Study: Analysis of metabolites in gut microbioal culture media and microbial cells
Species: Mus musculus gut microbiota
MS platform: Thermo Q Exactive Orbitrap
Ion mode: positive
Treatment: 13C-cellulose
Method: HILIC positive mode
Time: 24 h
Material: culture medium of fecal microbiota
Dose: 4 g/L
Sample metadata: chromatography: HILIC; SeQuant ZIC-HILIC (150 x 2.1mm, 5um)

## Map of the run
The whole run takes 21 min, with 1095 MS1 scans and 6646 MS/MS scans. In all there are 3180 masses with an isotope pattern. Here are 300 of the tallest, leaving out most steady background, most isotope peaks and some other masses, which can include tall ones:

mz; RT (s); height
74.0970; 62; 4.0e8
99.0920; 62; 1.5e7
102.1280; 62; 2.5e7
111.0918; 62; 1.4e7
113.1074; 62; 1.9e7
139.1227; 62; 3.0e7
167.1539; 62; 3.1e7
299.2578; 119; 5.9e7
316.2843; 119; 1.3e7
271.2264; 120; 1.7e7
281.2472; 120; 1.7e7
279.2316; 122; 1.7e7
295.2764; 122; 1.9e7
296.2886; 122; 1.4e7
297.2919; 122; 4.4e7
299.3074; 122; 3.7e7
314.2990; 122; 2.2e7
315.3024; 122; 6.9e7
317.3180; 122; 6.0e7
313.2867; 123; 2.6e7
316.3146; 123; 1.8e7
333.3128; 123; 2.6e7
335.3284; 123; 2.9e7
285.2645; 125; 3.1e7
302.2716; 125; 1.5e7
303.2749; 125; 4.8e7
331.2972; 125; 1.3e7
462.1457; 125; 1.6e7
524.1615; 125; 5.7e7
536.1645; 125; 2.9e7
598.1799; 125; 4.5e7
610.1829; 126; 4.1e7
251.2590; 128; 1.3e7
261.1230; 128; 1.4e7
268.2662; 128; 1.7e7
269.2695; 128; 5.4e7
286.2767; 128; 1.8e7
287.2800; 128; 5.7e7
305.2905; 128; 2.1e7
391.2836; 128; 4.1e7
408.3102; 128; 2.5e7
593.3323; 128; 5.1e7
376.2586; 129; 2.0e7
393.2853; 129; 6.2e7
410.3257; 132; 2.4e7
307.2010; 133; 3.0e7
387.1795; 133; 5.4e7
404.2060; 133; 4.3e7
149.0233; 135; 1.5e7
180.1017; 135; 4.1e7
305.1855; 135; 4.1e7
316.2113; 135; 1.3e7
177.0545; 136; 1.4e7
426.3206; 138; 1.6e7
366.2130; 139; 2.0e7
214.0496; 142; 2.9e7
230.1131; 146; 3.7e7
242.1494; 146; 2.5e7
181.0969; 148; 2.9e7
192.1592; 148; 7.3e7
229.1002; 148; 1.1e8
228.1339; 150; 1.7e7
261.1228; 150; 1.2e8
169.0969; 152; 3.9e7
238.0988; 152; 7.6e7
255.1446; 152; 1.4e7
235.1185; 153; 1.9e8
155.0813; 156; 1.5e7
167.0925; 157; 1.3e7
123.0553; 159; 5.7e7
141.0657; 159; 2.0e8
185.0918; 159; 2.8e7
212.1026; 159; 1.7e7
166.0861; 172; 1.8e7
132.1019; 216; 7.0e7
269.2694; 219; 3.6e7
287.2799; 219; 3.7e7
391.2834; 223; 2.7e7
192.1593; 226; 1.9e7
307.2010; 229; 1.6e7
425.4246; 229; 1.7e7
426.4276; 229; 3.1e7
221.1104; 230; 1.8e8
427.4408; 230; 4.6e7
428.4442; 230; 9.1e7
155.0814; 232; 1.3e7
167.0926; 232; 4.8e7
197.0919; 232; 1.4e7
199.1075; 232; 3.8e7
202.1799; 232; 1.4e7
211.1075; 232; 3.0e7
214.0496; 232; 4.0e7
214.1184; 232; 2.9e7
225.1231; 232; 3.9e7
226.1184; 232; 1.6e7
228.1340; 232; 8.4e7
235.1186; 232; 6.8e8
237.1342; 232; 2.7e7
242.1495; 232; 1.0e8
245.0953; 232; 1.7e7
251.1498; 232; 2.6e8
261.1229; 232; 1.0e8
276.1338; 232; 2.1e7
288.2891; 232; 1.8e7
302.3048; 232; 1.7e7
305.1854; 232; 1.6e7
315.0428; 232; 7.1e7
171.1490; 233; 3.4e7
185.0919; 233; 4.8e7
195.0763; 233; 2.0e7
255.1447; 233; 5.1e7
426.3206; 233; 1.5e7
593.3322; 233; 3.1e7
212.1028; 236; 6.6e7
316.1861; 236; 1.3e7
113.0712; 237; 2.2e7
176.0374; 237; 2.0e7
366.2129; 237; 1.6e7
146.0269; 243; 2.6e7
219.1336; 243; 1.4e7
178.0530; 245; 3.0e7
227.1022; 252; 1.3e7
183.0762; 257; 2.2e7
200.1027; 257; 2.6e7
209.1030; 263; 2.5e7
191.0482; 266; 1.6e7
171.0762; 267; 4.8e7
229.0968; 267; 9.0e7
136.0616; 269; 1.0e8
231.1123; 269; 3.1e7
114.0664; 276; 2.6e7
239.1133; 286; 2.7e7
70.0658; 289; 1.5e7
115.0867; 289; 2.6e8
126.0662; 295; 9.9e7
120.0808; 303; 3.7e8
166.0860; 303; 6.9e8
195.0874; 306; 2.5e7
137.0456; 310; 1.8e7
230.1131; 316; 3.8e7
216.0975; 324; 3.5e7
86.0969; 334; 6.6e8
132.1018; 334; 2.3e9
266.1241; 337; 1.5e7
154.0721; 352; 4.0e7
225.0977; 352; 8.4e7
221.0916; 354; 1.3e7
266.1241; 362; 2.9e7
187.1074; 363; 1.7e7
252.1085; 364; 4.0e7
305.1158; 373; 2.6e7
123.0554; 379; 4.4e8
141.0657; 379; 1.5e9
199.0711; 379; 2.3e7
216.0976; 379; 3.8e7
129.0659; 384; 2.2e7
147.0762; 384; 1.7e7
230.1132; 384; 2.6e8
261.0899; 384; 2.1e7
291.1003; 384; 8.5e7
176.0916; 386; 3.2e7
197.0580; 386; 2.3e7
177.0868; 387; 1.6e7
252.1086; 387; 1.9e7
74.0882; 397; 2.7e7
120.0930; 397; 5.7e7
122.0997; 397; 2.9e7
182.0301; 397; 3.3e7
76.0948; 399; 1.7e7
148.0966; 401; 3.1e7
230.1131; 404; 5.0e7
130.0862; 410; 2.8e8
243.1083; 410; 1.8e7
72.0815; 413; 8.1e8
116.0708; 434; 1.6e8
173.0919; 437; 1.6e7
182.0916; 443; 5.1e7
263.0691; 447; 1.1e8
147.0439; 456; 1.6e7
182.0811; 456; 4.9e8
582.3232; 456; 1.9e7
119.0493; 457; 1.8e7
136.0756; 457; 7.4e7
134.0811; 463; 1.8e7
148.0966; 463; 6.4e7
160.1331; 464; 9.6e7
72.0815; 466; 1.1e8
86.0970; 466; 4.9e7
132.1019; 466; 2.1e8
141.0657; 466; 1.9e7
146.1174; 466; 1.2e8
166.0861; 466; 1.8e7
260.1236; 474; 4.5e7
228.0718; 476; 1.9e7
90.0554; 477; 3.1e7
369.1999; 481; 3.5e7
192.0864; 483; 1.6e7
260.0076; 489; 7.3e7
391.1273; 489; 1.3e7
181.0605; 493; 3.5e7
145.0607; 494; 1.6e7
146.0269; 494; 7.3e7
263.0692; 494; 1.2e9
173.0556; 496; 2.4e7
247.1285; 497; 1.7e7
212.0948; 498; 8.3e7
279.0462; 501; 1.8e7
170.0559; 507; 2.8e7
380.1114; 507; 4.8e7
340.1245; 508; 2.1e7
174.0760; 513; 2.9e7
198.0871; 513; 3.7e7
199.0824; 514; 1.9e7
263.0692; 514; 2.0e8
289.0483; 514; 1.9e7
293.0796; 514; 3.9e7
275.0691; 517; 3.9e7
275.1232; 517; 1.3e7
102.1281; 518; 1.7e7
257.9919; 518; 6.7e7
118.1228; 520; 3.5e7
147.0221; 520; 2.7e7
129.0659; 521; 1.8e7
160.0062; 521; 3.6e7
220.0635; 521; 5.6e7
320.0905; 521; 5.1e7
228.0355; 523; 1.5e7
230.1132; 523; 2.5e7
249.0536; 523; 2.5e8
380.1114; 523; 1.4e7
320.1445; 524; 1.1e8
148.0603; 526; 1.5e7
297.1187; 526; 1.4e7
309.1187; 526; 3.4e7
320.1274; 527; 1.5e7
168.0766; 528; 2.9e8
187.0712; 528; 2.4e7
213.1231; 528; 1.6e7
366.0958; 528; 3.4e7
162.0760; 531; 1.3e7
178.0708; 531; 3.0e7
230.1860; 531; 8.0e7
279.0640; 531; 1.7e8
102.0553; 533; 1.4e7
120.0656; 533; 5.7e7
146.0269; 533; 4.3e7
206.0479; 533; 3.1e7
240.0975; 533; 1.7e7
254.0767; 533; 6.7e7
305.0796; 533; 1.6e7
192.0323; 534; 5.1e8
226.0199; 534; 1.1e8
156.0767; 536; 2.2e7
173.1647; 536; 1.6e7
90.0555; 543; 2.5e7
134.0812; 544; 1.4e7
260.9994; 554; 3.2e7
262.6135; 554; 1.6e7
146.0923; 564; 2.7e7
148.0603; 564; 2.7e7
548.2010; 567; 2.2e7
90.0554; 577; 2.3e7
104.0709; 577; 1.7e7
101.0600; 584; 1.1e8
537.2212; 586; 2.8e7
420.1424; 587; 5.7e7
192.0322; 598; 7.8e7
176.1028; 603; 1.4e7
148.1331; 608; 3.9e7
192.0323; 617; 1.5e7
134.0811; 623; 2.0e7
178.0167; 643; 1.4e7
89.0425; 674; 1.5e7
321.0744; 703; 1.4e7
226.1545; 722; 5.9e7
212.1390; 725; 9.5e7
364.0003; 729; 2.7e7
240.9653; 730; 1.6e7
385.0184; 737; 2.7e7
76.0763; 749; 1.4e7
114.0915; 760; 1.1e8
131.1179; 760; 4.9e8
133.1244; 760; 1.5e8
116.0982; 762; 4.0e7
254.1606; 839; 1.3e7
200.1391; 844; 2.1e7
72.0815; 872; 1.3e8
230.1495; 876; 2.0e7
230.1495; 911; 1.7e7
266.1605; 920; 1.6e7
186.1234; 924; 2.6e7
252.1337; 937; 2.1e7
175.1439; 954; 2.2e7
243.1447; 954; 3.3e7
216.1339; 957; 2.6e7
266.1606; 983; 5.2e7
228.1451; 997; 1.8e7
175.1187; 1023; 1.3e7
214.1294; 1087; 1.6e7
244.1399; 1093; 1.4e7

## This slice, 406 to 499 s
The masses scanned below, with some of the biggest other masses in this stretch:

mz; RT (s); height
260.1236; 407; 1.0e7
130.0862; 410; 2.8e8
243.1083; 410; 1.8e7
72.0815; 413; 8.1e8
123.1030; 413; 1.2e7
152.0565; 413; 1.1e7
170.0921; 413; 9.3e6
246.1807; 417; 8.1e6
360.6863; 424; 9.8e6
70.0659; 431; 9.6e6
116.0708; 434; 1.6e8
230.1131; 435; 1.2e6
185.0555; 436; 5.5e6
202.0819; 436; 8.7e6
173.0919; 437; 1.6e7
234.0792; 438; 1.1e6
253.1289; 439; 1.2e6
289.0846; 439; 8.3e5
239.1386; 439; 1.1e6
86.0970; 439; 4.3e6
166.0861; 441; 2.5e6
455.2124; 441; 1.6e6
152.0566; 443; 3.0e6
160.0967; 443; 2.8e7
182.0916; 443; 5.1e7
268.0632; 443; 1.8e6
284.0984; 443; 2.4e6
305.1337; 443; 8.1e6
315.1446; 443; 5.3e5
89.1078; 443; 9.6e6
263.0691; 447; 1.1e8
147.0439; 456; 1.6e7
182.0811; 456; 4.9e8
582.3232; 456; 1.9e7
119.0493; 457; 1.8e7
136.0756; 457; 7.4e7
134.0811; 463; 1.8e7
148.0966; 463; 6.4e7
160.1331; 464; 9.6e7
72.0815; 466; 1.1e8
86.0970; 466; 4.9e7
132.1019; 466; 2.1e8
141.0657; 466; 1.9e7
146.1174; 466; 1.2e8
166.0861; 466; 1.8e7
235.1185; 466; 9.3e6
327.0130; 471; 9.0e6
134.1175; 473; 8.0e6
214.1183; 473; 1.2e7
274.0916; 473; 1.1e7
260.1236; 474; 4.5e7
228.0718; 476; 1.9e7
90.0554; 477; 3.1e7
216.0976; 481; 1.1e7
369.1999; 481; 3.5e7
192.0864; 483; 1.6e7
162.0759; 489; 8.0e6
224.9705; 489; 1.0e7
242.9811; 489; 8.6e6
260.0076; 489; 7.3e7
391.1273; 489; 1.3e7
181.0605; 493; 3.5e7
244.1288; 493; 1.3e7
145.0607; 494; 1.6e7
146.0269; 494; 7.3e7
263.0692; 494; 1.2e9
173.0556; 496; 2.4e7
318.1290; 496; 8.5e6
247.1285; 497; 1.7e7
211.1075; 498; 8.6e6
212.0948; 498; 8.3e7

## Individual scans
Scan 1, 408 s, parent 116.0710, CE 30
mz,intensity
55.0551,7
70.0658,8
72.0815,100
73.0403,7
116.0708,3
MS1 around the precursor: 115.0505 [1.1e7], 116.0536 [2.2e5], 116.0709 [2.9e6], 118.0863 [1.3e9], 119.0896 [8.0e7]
Composition C5H10NO2+; not identified further. Estimated probability 1.00.
Peaks:
- 55.0551 = C4H7+ loss of CH3NO2
- 70.0658 = C4H8N+ loss of CH2O2
- 72.0815 = C4H10N+ loss of CO2
- 116.0708 = C5H10NO2+ (precursor)

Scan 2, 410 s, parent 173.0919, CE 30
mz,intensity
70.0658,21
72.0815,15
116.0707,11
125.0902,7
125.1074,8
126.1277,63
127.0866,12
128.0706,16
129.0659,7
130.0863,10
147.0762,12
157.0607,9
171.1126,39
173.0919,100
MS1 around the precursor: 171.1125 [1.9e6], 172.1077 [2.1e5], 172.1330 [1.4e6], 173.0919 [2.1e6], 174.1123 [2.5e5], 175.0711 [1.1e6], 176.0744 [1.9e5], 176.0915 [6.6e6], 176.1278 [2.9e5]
Likely formula C7H12N2O3 ([M+H]+, ion C7H13N2O3+).

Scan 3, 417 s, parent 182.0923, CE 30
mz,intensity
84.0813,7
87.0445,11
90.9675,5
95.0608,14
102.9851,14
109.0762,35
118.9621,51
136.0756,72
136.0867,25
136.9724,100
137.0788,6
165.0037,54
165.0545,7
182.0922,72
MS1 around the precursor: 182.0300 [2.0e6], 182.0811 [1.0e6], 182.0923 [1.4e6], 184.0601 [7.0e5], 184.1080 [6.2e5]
Likely formula C8H11N3O2 ([M+H]+, ion C8H12N3O2+). The spectrum may be mixed.

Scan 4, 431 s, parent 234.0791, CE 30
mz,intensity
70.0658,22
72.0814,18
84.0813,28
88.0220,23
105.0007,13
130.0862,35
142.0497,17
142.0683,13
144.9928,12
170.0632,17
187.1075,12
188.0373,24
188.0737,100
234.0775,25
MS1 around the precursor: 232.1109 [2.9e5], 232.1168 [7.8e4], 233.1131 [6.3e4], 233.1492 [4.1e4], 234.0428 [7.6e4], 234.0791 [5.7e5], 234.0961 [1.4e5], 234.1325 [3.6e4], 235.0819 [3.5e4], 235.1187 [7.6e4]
Likely formula C9H15NO4S ([M+H]+, ion C9H16NO4S+). Estimated probability 0.91. Likely class: Carboxylic acids and derivatives.
Peaks:
- 70.0658 = C4H8N+ loss of C5H8O4S
- 72.0814 = C4H10N+ loss of C5H6O4S
- 84.0813 = C5H10N+ loss of C4H6O4S
- 88.0220 = C3H6NS+ loss of C6H10O4
- 105.0007 = C3H5O2S+ loss of C6H11NO2
- 130.0862 = C6H12NO2+ loss of C3H4O2S
- 142.0497 = C6H8NO3+ loss of C3H8OS
- 142.0683 = C7H12NS+ loss of C2H4O4
- 170.0632 = C8H12NOS+ loss of CH2O2 + H2O
- 188.0373 = C7H10NO3S+ loss of C2H6O
- 188.0737 = C8H14NO2S+ loss of CH2O2
- 234.0775 = C9H16NO4S+ (precursor)

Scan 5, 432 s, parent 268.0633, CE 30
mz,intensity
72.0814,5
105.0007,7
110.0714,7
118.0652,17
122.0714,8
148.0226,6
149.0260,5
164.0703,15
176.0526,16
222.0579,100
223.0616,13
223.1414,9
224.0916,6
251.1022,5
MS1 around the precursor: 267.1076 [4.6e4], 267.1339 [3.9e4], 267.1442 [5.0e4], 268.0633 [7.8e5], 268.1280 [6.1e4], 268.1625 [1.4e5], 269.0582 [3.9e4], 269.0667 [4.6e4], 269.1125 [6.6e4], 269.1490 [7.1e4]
Likely formula C12H13NO4S ([M+H]+, ion C12H14NO4S+). Estimated probability 0.93. Likely class: Carboxylic acids and derivatives.
Peaks:
- 72.0814 = C4H10N+ loss of C8H4O4S
- 105.0007 = C3H5O2S+ loss of C9H9NO2
- 118.0652 = C8H8N+ loss of C4H6O4S
- 148.0226 = C8H6NS+ loss of C4H8O4
- 164.0703 = C9H10NO2+ loss of C3H4O2S
- 176.0526 = C10H10NS+ loss of C2H4O4
- 222.0579 = C11H12NO2S+ loss of CH2O2
- 224.0916 = C11H14NO4+ loss of CS
Structure candidates for C12H13NO4S [M+H]+, most likely first:
- 0.17 O=C(O)C1CSC(Cc2ccccc2)(C(=O)O)N1 (in silico)
- 0.03 O=C(O)C1CSC(C(C(=O)O)c2ccccc2)N1
- 0.80 other

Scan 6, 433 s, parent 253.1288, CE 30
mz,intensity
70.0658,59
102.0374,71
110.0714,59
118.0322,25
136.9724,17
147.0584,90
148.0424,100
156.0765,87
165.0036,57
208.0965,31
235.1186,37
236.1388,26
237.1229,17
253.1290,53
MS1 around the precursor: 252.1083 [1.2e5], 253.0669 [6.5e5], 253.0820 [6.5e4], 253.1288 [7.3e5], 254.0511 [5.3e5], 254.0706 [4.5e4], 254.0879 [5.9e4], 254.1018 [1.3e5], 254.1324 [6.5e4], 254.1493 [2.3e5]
Tentative composition C11H17N4O3+. The call may need more than this one scan. The spectrum may be mixed.

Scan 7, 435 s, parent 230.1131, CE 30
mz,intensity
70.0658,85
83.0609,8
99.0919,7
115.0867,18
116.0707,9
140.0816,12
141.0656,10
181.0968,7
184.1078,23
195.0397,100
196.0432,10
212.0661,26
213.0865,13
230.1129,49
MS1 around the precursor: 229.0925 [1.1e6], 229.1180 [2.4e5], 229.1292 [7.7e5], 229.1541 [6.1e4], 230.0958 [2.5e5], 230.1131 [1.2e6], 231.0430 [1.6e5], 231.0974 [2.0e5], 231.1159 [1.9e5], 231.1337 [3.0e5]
Likely formula C9H15N3O4 ([M+H]+, ion C9H16N3O4+). Estimated probability 0.79.
Peaks:
- 70.0658 = C4H8N+ loss of C5H8N2O4
- 83.0609 = C4H7N2+ loss of C5H9NO4
- 99.0919 = C5H11N2+ loss of C4H5NO4
- 115.0867 = C5H11N2O+ loss of C4H5NO3
- 116.0707 = C5H10NO2+ loss of C4H6N2O2
- 140.0816 = C6H10N3O+ loss of C3H6O3
- 141.0656 = C6H9N2O2+ loss of C3H7NO2
- 184.1078 = C8H14N3O2+ loss of CH2O2
- 213.0865 = C9H13N2O4+ loss of NH3
- 230.1129 = C9H16N3O4+ (precursor)

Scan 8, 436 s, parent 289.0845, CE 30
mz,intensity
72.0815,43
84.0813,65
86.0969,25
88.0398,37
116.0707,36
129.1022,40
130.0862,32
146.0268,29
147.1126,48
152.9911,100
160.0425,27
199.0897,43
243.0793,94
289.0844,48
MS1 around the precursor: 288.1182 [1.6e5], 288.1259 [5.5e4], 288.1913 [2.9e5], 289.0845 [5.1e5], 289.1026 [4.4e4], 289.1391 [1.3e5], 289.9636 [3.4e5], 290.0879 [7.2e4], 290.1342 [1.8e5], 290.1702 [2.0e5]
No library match. No confident formula. Losses from the precursor: CH2O2 to 243.0793, C5H7NO3 to 160.0425. Fragments with one fitting formula: 147.1126 C6H15N2O2+, 116.0707 C5H10NO2+, 88.0398 C3H6NO2+, 86.0969 C5H12N+, 84.0813 C5H10N+, 72.0815 C4H10N+. Commonly read as 86.0969 (leucine or isoleucine immonium), 84.0813 (lysine or pipecolate immonium), though other structures fit.

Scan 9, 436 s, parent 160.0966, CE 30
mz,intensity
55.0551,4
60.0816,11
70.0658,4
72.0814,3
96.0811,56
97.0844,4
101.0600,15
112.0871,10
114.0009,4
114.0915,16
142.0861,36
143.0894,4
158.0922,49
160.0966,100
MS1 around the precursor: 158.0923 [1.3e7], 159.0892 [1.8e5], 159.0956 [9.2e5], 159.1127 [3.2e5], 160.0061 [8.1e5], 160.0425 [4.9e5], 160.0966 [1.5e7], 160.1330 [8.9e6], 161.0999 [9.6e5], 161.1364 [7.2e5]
Composition C7H14NO3+; not identified further. Estimated probability 0.99.
Peaks:
- 55.0551 = C4H7+ loss of C3H7NO3
- 60.0816 = C3H10N+ loss of C4H4O3
- 70.0658 = C4H8N+ loss of C3H6O3
- 72.0814 = C4H10N+ loss of C3H4O3
- 96.0811 = C6H10N+ loss of CH2O2 + H2O
- 101.0600 = C5H9O2+ loss of C2H5NO
- 114.0915 = C6H12NO+ loss of CH2O2
- 142.0861 = C7H12NO2+ loss of H2O
- 160.0966 = C7H14NO3+ (precursor)

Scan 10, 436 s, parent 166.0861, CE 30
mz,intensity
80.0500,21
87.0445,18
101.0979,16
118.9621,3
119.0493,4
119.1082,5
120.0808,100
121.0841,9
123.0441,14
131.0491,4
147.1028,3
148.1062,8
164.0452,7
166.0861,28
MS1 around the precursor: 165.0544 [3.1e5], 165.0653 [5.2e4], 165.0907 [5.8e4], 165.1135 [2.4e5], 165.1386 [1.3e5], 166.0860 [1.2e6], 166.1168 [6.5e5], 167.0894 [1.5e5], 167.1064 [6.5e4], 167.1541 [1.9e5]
Likely formula C9H11NO2 ([M+H]+, ion C9H12NO2+). Estimated probability 0.98.
Peaks:
- 80.0500 = C5H6N+ loss of C4H6O2
- 87.0445 = C4H7O2+ loss of C5H5N
- 119.0493 = C8H7O+ loss of CH5NO
- 120.0808 = C8H10N+ loss of CH2O2
- 123.0441 = C7H7O2+ loss of C2H5N
- 166.0861 = C9H12NO2+ (precursor)
Structure candidates for C9H11NO2 [M+H]+, most likely first:
- 0.36 Phenylalanine, NC(Cc1ccccc1)C(=O)O
- 0.64 other

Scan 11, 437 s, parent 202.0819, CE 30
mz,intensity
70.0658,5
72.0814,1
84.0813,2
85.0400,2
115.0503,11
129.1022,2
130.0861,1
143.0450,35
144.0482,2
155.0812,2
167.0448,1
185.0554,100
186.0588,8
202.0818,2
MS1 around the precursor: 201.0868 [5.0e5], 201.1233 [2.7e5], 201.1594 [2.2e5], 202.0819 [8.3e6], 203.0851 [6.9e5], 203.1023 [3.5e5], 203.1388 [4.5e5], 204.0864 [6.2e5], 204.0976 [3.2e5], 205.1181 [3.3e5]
Composition C7H12N3O4+; not identified further. Estimated probability 1.00.
Peaks:
- 70.0658 = C4H8N+ loss of C3H4N2O4
- 115.0503 = C4H7N2O2+ loss of C3H5NO2
- 143.0450 = C5H7N2O3+ loss of C2H5NO
- 185.0554 = C7H9N2O4+ loss of NH3
- 202.0818 = C7H12N3O4+ (precursor)

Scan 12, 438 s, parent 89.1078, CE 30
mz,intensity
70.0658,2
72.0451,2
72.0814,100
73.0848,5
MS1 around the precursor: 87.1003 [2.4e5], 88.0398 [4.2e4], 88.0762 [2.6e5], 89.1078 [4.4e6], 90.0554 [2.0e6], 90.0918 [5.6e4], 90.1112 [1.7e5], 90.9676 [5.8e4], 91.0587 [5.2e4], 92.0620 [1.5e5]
Composition C4H13N2+; not identified further. Estimated probability 1.00. Likely class: Organonitrogen compounds. Possibly formed in the source.
Peaks:
- 72.0814 = C4H10N+ loss of NH3

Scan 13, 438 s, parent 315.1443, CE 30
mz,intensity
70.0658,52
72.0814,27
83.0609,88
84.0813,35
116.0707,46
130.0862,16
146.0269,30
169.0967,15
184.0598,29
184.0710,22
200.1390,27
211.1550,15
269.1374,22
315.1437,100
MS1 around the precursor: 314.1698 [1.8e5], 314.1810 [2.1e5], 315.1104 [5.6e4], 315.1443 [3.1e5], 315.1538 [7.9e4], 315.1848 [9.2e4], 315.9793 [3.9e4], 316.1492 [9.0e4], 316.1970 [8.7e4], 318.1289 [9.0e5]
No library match. Tentative formulas, best first: C16H19N4O3+ 0.55. If right, neutral C16H18N4O3, [M+H]+. If C16H19N4O3+: fragments: 184.0710 C7H10N3O3+, 169.0967 C8H13N2O2+, 130.0862 C6H12NO2+, 116.0707 C5H10NO2+, 84.0813 C5H10N+, 83.0609 C4H7N2+, 72.0814 C4H10N+, 70.0658 C4H8N+.

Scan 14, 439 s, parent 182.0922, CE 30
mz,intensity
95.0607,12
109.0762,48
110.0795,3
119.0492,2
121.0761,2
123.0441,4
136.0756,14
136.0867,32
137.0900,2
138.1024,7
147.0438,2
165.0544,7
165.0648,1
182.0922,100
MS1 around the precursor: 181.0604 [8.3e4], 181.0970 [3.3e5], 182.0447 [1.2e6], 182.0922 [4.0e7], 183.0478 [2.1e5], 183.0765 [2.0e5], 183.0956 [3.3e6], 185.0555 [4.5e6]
Composition C8H12N3O2+; not identified further. Estimated probability 1.00. Likely class: Carboxylic acids and derivatives.
Peaks:
- 95.0607 = C5H7N2+ loss of C3H5NO2
- 109.0762 = C6H9N2+ loss of C2H3NO2
- 121.0761 = C7H9N2+ loss of CH3NO2
- 123.0441 = C7H7O2+ loss of CH5N3
- 136.0867 = C7H10N3+ loss of CH2O2
- 138.1024 = C7H12N3+ loss of CO2
- 182.0922 = C8H12N3O2+ (precursor)

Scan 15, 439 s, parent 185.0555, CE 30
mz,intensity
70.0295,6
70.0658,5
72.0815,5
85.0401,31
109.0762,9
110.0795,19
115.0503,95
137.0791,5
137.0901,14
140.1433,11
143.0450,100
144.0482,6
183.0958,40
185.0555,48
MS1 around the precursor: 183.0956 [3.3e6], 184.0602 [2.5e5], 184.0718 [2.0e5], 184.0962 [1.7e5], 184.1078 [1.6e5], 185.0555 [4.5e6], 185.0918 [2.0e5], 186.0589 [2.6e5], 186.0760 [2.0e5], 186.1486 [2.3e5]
Elutes with scan 11, whose fragments include this mass, so it may be a piece broken off in the ion source. From this scan alone: Composition C7H9N2O4+; not identified further. Estimated probability 0.97.
Peaks:
- 70.0295 = C3H4NO+ loss of C4H5NO3
- 70.0658 = C4H8N+ loss of C3HNO4
- 85.0401 = C3H5N2O+ loss of C4H4O3
- 115.0503 = C4H7N2O2+ loss of C3H2O2
- 143.0450 = C5H7N2O3+ loss of C2H2O
- 185.0555 = C7H9N2O4+ (precursor)

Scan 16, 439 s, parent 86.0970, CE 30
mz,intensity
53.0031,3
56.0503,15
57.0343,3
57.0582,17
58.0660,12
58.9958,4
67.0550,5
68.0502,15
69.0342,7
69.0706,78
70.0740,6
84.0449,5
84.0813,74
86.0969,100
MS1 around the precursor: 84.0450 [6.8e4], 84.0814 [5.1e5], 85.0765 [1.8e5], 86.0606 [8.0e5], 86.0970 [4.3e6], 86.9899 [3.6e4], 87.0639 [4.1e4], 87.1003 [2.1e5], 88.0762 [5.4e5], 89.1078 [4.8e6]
Likely formula C5H11N ([M+H]+, ion C5H12N+). Estimated probability 0.75.
Peaks:
- 56.0503 = C3H6N+ loss of C2H6
- 58.0660 = C3H8N+ loss of C2H4
- 69.0706 = C5H9+ loss of NH3
- 86.0969 = C5H12N+ (precursor)
Structure candidates for C5H11N [M+H]+, most likely first:
- 0.19 Piperidine, C1CCNCC1
- 0.06 Cyclopentylamine, NC1CCCC1
- 0.75 other

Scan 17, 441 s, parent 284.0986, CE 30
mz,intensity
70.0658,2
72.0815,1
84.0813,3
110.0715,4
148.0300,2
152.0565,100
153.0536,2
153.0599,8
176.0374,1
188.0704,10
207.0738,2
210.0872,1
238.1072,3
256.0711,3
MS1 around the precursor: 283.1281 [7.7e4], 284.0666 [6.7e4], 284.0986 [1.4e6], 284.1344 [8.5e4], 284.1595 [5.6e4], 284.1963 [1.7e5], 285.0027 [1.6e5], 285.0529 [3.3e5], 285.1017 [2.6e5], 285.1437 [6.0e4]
Tentatively Guanosine, Nc1nc2c(ncn2C2OC(CO)C(O)C2O)c(=O)[nH]1 (C10H13N5O5, [M+H]+). Estimated probability 0.63. Likely class: Purine nucleosides.
Peaks:
- 110.0715 = C5H8N3+ loss of C5H6N2O5
- 152.0565 = C5H6N5O+ loss of C5H8O4
Structure candidates for C10H13N5O5 [M+H]+, most likely first:
- 0.63 Guanosine, Nc1nc2c(ncn2C2OC(CO)C(O)C2O)c(=O)[nH]1
- 0.37 other

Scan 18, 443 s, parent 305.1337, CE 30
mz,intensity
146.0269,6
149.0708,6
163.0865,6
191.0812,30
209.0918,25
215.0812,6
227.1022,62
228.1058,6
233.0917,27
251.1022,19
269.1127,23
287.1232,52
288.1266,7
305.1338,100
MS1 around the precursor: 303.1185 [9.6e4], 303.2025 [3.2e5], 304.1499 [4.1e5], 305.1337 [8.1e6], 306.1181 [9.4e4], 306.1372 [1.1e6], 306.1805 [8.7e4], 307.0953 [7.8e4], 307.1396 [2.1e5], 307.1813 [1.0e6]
Likely Deoxyfructosazine, OCC(O)C(O)Cc1cnc(C(O)C(O)C(O)CO)cn1 or a close isomer (C12H20N2O7, [M+H]+). Estimated probability 0.71. Likely class: Diazines.
Peaks:
- 149.0708 = C8H9N2O+
- 163.0865 = C9H11N2O+
- 191.0812 = C10H11N2O2+
- 209.0918 = C10H13N2O3+
- 215.0812 = C12H11N2O2+
- 227.1022 = C10H15N2O4+ loss of C2H6O3
- 233.0917 = C12H13N2O3+
- 251.1022 = C12H15N2O4+ loss of 3 H2O
- 269.1127 = C12H17N2O5+ loss of 2 H2O
- 287.1232 = C12H19N2O6+ loss of H2O
- 305.1338 = C12H21N2O7+ (precursor)
Structure candidates for C12H20N2O7 [M+H]+, most likely first:
- 0.11 Deoxyfructosazine, OCC(O)C(O)Cc1cnc(C(O)C(O)C(O)CO)cn1
- 0.10 OCC(O)C(O)Cc1cncc(C(O)C(O)C(O)CO)n1
- 0.79 other

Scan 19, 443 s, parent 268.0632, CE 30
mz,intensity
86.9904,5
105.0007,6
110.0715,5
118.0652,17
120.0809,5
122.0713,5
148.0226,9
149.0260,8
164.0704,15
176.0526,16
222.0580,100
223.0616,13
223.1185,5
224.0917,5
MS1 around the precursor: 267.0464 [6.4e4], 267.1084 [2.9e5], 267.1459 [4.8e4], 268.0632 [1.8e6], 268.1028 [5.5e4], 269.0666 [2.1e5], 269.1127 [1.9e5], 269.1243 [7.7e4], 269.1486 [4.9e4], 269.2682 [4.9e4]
Likely formula C12H13NO4S ([M+H]+, ion C12H14NO4S+). Estimated probability 0.93. Likely class: Carboxylic acids and derivatives.
Peaks:
- 86.9904 = C3H3OS+ loss of C9H11NO3
- 105.0007 = C3H5O2S+ loss of C9H9NO2
- 118.0652 = C8H8N+ loss of C4H6O4S
- 120.0809 = C8H10N+ loss of C4H4O4S
- 148.0226 = C8H6NS+ loss of C4H8O4
- 164.0704 = C9H10NO2+ loss of C3H4O2S
- 176.0526 = C10H10NS+ loss of C2H4O4
- 222.0580 = C11H12NO2S+ loss of CH2O2
- 224.0917 = C11H14NO4+ loss of CS
Structure candidates for C12H13NO4S [M+H]+, most likely first:
- 0.17 O=C(O)C1CSC(Cc2ccccc2)(C(=O)O)N1 (in silico)
- 0.03 O=C(O)C1CSC(C(C(=O)O)c2ccccc2)N1
- 0.80 other

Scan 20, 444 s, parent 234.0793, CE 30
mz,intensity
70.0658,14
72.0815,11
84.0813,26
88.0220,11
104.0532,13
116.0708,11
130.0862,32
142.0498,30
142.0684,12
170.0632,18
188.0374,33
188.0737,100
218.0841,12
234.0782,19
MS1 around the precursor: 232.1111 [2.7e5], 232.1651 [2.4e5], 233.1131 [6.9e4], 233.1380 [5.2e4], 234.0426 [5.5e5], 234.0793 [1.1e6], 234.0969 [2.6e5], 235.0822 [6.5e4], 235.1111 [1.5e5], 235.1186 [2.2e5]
Likely formula C9H15NO4S ([M+H]+, ion C9H16NO4S+). Estimated probability 0.91. Likely class: Carboxylic acids and derivatives.
Peaks:
- 70.0658 = C4H8N+ loss of C5H8O4S
- 72.0815 = C4H10N+ loss of C5H6O4S
- 84.0813 = C5H10N+ loss of C4H6O4S
- 88.0220 = C3H6NS+ loss of C6H10O4
- 104.0532 = C4H10NS+ loss of C5H6O4
- 116.0708 = C5H10NO2+ loss of C4H6O2S
- 130.0862 = C6H12NO2+ loss of C3H4O2S
- 142.0498 = C6H8NO3+ loss of C3H8OS
- 142.0684 = C7H12NS+ loss of C2H4O4
- 170.0632 = C8H12NOS+ loss of CH2O2 + H2O
- 188.0374 = C7H10NO3S+ loss of C2H6O
- 188.0737 = C8H14NO2S+ loss of CH2O2
- 234.0782 = C9H16NO4S+ (precursor)

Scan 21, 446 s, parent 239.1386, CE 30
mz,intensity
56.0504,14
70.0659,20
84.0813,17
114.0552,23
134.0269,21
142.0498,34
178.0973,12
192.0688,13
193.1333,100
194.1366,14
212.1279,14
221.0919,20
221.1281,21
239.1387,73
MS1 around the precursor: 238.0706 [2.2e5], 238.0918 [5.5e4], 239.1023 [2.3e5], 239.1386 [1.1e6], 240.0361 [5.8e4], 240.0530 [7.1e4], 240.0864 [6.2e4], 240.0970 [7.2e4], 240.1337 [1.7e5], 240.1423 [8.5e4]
Composition C12H19N2O3+; not identified further. Estimated probability 0.99.
Peaks:
- 56.0504 = C3H6N+ loss of C9H13NO3
- 70.0659 = C4H8N+ loss of C8H11NO3
- 84.0813 = C5H10N+ loss of C7H9NO3
- 114.0552 = C5H8NO2+ loss of C7H11NO
- 142.0498 = C6H8NO3+ loss of C6H11N
- 193.1333 = C11H17N2O+ loss of CH2O2
- 212.1279 = C11H18NO3+ loss of HCN
- 221.1281 = C12H17N2O2+ loss of H2O
- 239.1387 = C12H19N2O3+ (precursor)

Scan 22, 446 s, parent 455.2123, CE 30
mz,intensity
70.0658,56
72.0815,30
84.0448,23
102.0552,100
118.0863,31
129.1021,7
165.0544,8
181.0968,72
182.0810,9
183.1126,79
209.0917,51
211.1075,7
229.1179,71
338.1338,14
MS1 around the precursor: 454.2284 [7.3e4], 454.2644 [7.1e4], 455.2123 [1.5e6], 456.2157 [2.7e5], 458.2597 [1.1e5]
Likely formula C20H30N4O8 ([M+H]+, ion C20H31N4O8+). Estimated probability 0.86. Likely class: Polypeptides.
Peaks:
- 70.0658 = C4H8N+
- 72.0815 = C4H10N+
- 84.0448 = C4H6NO+
- 102.0552 = C4H8NO2+
- 118.0863 = C5H12NO2+
- 129.1021 = C6H13N2O+
- 165.0544 = C9H9O3+
- 181.0968 = C9H13N2O2+
- 182.0810 = C9H12NO3+
- 183.1126 = C9H15N2O2+
- 209.0917 = C10H13N2O3+
- 211.1075 = C10H15N2O3+
- 229.1179 = C10H17N2O4+
- 338.1338 = C15H20N3O6+ loss of C5H11NO2
Structure candidates for C20H32N4O9 [M+H-H2O]+, most likely first:
- 0.10 CC(C)C(NC(=O)C(CCC(=O)O)NC(=O)C1CCCN1C(=O)C(N)CCC(=O)O)C(=O)O (in silico)
- 0.90 other

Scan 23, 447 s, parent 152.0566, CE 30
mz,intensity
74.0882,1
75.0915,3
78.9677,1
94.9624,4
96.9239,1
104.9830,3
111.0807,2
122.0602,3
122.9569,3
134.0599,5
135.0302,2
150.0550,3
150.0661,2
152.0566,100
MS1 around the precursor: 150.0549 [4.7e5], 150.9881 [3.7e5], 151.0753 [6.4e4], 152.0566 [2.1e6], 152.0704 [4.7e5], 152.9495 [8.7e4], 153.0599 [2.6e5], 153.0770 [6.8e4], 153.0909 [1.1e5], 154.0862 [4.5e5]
Comes out with scan 17, whose fragments include this mass, so it may be a piece formed before the scan. From this scan alone: Tentative composition C5H6N5O+. The call may need more than this one scan.

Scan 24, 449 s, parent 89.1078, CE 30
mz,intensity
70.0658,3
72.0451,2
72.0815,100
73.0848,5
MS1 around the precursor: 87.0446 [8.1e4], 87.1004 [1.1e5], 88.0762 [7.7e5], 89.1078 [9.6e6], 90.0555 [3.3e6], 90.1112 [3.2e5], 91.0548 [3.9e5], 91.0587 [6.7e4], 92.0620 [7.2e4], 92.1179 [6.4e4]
Composition C4H13N2+; not identified further. Estimated probability 1.00. Likely class: Organonitrogen compounds. Possibly formed in the source.
Peaks:
- 72.0815 = C4H10N+ loss of NH3

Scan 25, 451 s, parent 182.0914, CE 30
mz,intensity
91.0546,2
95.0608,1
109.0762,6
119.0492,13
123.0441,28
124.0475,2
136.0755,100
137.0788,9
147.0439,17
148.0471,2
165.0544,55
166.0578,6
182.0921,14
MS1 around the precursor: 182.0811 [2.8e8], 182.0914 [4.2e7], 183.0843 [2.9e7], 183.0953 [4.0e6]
Tentative composition C8H12N3O2+. The spectrum may be mixed.

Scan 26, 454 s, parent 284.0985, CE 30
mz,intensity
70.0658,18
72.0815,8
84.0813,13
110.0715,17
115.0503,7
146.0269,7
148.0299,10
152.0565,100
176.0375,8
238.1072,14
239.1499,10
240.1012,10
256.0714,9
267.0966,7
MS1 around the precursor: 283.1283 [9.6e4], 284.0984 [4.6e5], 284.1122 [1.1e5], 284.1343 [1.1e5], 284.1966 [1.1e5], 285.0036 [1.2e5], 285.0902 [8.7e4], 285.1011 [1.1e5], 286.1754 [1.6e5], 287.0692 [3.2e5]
Tentative composition C10H14N5O5+. Estimated probability 0.73.
Peaks:
- 70.0658 = C4H8N+
- 72.0815 = C4H10N+
- 84.0813 = C5H10N+
- 110.0715 = C5H8N3+ loss of C5H6N2O5
- 115.0503 = C4H7N2O2+ loss of C6H7N3O3
- 152.0565 = C5H6N5O+ loss of C5H8O4
Structure candidates for C10H13N5O5 [M+H]+, most likely first:
- 0.21 Guanosine, Nc1nc2c(ncn2C2OC(CO)C(O)C2O)c(=O)[nH]1
- 0.79 other

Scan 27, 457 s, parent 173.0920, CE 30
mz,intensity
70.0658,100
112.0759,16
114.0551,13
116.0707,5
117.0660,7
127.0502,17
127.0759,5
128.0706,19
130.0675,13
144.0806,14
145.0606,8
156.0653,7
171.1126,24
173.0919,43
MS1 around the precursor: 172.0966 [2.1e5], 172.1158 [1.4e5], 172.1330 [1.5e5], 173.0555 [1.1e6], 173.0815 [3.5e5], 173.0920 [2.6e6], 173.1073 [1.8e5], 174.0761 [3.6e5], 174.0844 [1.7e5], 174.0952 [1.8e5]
Composition C7H13N2O3+; not identified further. Estimated probability 1.00. Likely class: Carboxylic acids and derivatives. Possibly formed in the source.
Peaks:
- 70.0658 = C4H8N+ loss of C3H5NO3
- 112.0759 = C6H10NO+ loss of CH3NO2
- 114.0551 = C5H8NO2+ loss of C2H5NO
- 116.0707 = C5H10NO2+ loss of C2H3NO
- 117.0660 = C4H9N2O2+ loss of C3H4O
- 127.0502 = C5H7N2O2+ loss of C2H6O
- 128.0706 = C6H10NO2+ loss of CH3NO
- 145.0606 = C5H9N2O3+ loss of C2H4
- 156.0653 = C7H10NO3+ loss of NH3
- 173.0919 = C7H13N2O3+ (precursor)

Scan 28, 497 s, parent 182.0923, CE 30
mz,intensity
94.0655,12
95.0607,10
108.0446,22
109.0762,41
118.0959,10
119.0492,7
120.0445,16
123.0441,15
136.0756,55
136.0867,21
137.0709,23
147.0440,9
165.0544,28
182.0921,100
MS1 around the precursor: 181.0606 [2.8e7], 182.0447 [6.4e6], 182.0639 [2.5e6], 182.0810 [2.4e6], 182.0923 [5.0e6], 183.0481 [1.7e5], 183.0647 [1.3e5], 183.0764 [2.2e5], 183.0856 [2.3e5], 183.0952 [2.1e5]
Likely formula C8H11N3O2 ([M+H]+, ion C8H12N3O2+). Estimated probability 0.94. Likely class: Carboxylic acids and derivatives. The spectrum may be mixed.
Peaks:
- 94.0655 = C6H8N+ loss of C2H4N2O2
- 95.0607 = C5H7N2+ loss of C3H5NO2
- 108.0446 = C6H6NO+ loss of C2H6N2O
- 109.0762 = C6H9N2+ loss of C2H3NO2
- 120.0445 = C7H6NO+ loss of CH6N2O
- 123.0441 = C7H7O2+ loss of CH5N3
- 136.0867 = C7H10N3+ loss of CH2O2
- 137.0709 = C7H9N2O+ loss of CH3NO
- 182.0921 = C8H12N3O2+ (precursor)
Structure candidates for C8H11N3O2 [M+H]+, most likely first:
- 0.09 CC1NC(C(=O)O)Cc2[nH]cnc21
- 0.08 Cn1cnc2c1CC(C(=O)O)NC2
- 0.03 CC1(C(=O)O)Cc2nc[nH]c2CN1
- 0.80 other

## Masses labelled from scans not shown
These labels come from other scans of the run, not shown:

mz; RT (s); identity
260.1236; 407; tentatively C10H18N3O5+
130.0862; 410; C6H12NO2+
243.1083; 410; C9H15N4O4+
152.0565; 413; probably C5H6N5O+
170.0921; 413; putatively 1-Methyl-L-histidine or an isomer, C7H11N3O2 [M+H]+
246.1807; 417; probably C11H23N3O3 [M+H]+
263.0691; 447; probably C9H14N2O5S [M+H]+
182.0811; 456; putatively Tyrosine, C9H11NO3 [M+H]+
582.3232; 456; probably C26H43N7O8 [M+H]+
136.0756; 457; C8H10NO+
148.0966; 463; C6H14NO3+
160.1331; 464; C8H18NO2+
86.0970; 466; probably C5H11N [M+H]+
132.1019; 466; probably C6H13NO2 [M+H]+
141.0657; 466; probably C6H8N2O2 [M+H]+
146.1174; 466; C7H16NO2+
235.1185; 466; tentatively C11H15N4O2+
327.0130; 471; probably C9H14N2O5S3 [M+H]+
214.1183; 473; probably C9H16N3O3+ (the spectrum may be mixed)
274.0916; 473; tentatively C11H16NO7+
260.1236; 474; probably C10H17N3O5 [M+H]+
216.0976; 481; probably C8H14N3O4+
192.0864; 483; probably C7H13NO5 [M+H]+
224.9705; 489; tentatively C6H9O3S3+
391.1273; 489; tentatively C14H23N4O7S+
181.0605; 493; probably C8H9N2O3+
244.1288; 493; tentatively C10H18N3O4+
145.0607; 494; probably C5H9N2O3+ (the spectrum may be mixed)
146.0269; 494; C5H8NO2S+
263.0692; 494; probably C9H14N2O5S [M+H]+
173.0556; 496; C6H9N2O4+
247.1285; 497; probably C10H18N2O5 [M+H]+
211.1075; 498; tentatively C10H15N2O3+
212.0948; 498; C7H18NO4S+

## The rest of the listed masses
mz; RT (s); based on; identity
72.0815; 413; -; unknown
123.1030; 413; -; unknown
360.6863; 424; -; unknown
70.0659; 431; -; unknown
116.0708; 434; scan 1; C5H10NO2+
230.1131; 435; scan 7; probably C9H15N3O4 [M+H]+
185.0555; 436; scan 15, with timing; C7H9N2O4+, probably an in-source fragment of the molecule that gives 202.0819 (C7H12N3O4+)
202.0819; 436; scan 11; C7H12N3O4+
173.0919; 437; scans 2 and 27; probably C7H12N2O3 [M+H]+
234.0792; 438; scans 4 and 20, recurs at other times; probably C9H15NO4S [M+H]+ (perhaps background, or a peak's tail)
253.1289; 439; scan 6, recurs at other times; tentatively C11H17N4O3+ (the spectrum may be mixed) (perhaps background, or a peak's tail)
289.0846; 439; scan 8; unknown
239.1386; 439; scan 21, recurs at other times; C12H19N2O3+ (perhaps background, or a peak's tail)
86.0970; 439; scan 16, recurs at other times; probably C5H11N [M+H]+ (perhaps background, or a peak's tail)
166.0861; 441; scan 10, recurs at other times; probably C9H11NO2 [M+H]+ (perhaps background, or a peak's tail)
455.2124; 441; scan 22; probably C20H30N4O8 [M+H]+
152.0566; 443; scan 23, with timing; C5H6N5O+, probably an in-source fragment of the molecule that gives 284.0984 (tentatively Guanosine)
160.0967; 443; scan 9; C7H14NO3+
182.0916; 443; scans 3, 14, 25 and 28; probably C8H11N3O2 [M+H]+ (the spectrum may be mixed)
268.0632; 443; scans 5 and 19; probably C12H13NO4S [M+H]+
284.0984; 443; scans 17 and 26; tentatively Guanosine, C10H13N5O5 [M+H]+
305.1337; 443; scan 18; likely Deoxyfructosazine or an isomer, C12H20N2O7 [M+H]+
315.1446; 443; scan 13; unknown
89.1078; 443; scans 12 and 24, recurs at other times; C4H13N2+ (perhaps background, or a peak's tail)
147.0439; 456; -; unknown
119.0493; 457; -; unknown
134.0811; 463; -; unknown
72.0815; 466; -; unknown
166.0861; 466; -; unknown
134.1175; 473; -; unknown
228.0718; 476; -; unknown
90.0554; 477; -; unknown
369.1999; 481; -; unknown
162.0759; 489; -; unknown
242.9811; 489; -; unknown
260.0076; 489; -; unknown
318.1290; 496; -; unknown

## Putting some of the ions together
- At 443 s, 2 masses probably come from one molecule, tentatively Guanosine (C10H13N5O5): 284.0984 [M+H]+ and 152.0566 fragment.